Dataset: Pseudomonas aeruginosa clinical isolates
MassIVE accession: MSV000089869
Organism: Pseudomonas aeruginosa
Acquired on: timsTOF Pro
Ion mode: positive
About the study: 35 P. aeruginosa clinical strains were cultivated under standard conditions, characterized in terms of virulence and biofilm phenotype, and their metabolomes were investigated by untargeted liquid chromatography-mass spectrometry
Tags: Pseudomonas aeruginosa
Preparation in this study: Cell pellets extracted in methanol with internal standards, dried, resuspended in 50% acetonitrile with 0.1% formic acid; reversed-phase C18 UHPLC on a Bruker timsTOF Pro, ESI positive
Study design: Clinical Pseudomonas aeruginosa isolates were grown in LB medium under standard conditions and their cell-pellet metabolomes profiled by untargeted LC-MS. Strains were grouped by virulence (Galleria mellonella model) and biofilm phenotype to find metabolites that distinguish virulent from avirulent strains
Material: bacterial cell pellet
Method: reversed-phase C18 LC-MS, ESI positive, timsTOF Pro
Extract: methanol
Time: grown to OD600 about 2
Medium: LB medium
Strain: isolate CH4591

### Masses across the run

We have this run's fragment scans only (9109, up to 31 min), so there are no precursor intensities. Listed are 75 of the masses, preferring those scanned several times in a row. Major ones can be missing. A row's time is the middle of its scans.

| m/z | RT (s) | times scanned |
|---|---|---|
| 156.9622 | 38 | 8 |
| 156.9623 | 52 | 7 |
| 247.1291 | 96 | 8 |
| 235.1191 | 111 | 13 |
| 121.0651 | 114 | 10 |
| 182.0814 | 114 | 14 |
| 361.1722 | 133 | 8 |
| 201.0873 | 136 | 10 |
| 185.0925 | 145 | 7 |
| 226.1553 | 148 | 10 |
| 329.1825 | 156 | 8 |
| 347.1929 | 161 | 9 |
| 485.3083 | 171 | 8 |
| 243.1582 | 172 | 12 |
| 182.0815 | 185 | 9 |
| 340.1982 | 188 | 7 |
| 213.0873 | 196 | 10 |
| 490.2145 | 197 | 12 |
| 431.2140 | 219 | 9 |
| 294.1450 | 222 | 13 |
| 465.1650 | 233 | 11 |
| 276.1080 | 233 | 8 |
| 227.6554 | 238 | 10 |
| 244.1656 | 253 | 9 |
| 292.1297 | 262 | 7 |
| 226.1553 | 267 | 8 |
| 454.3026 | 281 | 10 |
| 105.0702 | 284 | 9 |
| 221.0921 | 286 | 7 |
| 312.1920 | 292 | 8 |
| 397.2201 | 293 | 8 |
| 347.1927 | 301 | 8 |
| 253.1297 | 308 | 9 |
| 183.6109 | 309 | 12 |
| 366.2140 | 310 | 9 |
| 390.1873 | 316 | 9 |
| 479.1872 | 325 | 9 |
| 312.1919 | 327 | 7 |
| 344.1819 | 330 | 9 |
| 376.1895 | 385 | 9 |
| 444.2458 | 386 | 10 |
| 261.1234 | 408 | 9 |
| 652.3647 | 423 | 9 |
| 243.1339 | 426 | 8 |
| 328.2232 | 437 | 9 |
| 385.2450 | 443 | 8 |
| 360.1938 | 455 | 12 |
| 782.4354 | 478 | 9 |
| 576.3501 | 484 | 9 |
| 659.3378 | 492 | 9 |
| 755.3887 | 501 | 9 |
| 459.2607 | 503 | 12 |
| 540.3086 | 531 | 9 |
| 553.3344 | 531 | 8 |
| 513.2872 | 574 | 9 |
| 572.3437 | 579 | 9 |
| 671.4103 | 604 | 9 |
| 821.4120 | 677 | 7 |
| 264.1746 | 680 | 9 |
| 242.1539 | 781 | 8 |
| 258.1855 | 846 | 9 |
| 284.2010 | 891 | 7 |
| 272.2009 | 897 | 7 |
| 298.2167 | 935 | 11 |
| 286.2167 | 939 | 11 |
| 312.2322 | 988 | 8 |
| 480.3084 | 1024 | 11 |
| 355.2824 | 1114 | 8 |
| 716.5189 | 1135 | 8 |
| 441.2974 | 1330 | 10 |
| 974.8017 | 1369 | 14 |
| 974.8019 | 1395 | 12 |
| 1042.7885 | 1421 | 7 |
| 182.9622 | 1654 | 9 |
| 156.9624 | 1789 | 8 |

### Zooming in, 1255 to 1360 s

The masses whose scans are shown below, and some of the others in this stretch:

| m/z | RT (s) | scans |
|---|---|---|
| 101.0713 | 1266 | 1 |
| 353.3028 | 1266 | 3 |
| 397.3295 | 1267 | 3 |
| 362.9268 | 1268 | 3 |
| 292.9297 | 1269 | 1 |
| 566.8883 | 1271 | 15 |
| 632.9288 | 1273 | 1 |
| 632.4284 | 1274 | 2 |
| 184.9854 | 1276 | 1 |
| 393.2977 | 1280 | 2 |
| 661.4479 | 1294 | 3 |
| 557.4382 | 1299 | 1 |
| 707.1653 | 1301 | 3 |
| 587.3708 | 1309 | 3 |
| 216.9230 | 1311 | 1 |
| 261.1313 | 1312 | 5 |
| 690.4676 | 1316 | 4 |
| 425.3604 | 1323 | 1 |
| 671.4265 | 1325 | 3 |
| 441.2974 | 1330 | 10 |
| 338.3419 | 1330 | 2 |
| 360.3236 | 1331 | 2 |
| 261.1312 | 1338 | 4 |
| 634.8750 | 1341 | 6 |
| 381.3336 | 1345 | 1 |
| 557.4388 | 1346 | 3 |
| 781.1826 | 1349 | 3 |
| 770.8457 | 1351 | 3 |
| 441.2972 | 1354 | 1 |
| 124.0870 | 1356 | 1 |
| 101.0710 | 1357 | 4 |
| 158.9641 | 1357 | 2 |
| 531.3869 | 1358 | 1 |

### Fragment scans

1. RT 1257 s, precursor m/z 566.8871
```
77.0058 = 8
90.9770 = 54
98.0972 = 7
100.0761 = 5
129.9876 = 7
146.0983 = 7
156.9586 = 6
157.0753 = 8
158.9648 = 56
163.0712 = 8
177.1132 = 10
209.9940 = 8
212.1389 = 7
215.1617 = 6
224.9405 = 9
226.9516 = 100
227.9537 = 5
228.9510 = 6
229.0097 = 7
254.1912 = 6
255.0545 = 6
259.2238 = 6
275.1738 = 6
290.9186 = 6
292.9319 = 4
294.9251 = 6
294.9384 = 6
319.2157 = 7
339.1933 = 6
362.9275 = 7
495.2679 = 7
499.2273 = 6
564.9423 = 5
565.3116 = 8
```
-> Likely salt cluster ion. This scan alone may not settle the call.

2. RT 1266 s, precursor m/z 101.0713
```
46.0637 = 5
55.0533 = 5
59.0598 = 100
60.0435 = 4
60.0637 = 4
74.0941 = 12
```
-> Ion C4H9N2O+, likely [M+H]+ of C4H8N2O; structure open. This scan alone may not settle the call.
Annotated peaks: 59.0598: C2H7N2+

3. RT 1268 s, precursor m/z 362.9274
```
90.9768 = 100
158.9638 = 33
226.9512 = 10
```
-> Likely salt cluster ion.

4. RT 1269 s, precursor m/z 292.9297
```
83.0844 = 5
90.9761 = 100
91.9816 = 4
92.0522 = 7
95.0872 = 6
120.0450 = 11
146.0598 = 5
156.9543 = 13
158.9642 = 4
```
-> Likely inorganic or metal-containing ion.

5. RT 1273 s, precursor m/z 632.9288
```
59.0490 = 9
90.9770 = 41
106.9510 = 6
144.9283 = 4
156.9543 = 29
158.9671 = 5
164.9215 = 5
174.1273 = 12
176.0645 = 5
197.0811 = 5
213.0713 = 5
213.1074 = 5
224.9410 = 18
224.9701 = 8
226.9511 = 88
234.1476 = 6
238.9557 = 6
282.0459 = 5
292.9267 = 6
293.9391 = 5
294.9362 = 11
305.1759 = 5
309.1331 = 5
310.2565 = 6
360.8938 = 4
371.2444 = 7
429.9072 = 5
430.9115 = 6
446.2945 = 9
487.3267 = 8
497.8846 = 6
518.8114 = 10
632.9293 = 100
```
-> Likely inorganic or metal-containing ion.

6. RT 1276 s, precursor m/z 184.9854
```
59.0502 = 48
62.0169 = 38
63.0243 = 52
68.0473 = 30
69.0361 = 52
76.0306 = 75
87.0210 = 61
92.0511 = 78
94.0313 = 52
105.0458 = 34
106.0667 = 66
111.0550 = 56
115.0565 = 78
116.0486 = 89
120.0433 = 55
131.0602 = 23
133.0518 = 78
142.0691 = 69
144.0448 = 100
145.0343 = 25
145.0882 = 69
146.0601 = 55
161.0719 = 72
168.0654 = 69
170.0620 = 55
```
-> Not annotated.

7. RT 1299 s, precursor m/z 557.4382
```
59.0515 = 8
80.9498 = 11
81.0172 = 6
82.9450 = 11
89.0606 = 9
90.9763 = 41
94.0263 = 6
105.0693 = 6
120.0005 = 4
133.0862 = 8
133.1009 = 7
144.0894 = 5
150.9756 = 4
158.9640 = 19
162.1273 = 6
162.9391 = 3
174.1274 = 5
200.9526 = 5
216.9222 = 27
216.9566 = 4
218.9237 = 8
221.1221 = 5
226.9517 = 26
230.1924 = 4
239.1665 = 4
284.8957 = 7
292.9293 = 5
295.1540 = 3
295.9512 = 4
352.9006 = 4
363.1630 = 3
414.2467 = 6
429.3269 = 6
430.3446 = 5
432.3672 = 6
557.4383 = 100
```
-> By mass alone: 174.1274 C12H16N+, 162.1273 C11H16N+, 133.1009 C10H13+, 133.0862 C6H13O3+. Often a marker: 133.0862 (polyethylene glycol unit); isomers are possible.

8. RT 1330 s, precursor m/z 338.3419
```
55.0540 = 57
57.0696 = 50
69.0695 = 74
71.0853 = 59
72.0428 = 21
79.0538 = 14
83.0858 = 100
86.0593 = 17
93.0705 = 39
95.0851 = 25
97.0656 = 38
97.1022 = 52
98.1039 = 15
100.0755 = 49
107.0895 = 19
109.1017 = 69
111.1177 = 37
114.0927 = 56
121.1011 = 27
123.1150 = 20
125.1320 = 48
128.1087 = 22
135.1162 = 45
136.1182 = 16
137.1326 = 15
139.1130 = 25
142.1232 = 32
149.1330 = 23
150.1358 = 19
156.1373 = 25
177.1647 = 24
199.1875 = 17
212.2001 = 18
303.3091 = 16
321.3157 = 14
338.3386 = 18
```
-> Ion C22H44NO+, likely [M+H]+ of C22H43NO; structure open. Class: Fatty Acyls.
Annotated peaks: 338.3386: C22H44NO+ precursor; 321.3157: C22H41O+; 177.1647: C13H21+; 149.1330: C11H17+; 142.1232: C8H16NO+; 137.1326: C10H17+; 135.1162: C10H15+; 125.1320: C9H17+; 121.1011: C9H13+; 111.1177: C8H15+; 109.1017: C8H13+; 100.0755: C5H10NO+; 97.1022: C7H13+; 97.0656: C6H9O+; 95.0851: C7H11+; 93.0705: C7H9+; 86.0593: C4H8NO+; 83.0858: C6H11+; 79.0538: C6H7+; 71.0853: C5H11+; 69.0695: C5H9+; 57.0696: C4H9+; 55.0540: C4H7+

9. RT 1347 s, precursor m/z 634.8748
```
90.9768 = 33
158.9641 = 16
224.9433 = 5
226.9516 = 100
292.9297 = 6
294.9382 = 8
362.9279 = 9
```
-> Likely salt cluster ion.

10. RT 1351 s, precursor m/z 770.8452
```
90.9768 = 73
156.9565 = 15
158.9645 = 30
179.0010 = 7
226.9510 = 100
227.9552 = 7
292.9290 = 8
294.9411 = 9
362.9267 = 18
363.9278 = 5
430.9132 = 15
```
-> Likely salt cluster ion.

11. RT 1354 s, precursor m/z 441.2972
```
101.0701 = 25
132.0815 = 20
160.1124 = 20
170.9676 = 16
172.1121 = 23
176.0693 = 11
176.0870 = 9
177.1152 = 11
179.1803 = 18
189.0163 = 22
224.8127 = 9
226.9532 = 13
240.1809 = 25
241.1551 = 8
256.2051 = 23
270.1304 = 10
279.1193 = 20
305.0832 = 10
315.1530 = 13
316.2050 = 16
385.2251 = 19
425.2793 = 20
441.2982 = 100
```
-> Tentative composition C26H42NaO4+. This scan alone may not settle the call. Some main peaks are unassigned, so the spectrum may be mixed.

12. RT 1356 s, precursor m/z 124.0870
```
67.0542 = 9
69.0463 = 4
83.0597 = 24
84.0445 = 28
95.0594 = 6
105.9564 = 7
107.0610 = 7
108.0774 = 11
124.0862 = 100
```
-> Composition C6H10N3+; not identified further. This scan alone may not settle the call.

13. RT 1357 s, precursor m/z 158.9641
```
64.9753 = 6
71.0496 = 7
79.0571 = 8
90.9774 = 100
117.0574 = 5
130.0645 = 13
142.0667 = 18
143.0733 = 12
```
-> Likely salt cluster ion. This scan alone may not settle the call.

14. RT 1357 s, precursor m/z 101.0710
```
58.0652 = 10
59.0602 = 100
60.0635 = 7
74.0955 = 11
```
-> Ion C4H9N2O+, likely [M+H]+ of C4H8N2O; structure open. Class: Carboxylic acids and derivatives.
Structure candidates for C4H8N2O [M+H]+, most likely first: N-(1-aminoethylidene)acetamide, CC(=O)N=C(C)N (20%); N-(methyliminomethyl)acetamide, CN=CNC(C)=O (5%); something else (75%)
Annotated peaks: 59.0602: C2H7N2+; 58.0652: C3H8N+

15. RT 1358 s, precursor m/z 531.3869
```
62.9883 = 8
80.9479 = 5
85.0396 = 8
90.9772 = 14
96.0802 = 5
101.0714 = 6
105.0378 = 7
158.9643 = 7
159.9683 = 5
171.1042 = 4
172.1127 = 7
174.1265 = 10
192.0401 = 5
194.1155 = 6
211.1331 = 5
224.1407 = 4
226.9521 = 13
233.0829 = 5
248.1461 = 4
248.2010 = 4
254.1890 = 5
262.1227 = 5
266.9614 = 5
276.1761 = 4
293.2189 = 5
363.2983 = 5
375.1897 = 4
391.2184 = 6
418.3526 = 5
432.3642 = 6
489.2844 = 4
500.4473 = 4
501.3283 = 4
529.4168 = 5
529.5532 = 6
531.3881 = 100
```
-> By mass alone: 172.1127 C12H14N+, 101.0714 C4H9N2O+, 85.0396 C3H5N2O+.

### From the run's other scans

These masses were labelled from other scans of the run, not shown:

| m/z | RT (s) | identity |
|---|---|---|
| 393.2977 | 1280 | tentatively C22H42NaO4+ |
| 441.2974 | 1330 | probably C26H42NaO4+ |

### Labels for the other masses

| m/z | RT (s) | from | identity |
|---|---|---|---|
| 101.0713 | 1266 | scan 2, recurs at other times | probably C4H8N2O [M+H]+ (perhaps background, or a peak's tail) |
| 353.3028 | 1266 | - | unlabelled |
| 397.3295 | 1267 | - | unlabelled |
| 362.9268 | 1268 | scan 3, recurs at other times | probably a salt cluster ion (perhaps background, or a peak's tail) |
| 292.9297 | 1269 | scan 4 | probably an inorganic or metal-containing ion |
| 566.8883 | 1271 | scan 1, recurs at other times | probably a salt cluster ion (perhaps background, or a peak's tail) |
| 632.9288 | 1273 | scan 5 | probably an inorganic or metal-containing ion |
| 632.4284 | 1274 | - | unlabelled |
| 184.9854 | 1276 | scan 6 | unlabelled |
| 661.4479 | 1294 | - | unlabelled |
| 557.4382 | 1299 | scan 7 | unlabelled |
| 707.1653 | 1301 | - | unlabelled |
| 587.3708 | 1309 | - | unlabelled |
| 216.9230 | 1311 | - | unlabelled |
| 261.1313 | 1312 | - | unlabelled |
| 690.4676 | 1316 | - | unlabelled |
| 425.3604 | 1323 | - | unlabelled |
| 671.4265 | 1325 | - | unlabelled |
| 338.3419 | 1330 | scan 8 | probably C22H43NO [M+H]+ |
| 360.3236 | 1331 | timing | probably [M+Na]+ of the molecule that gives 338.3419 (C22H43NO) |
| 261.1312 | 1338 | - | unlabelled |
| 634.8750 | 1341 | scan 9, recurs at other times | probably a salt cluster ion (perhaps background, or a peak's tail) |
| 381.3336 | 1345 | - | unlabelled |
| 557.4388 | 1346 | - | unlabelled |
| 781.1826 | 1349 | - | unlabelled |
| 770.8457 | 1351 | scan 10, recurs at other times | probably a salt cluster ion (perhaps background, or a peak's tail) |
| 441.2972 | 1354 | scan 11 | tentatively C26H42NaO4+ (the spectrum may be mixed) |
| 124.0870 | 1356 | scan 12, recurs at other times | probably C6H10N3+ (perhaps background, or a peak's tail) |
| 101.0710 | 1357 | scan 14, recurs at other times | probably C4H8N2O [M+H]+ (perhaps background, or a peak's tail) |
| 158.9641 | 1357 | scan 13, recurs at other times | probably a salt cluster ion (perhaps background, or a peak's tail) |
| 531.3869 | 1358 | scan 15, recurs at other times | unlabelled (perhaps background, or a peak's tail) |

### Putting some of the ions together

- At 1330 s, 2 masses probably come from one molecule, C22H43NO: 338.3419 [M+H]+ and 360.3236 [M+Na]+.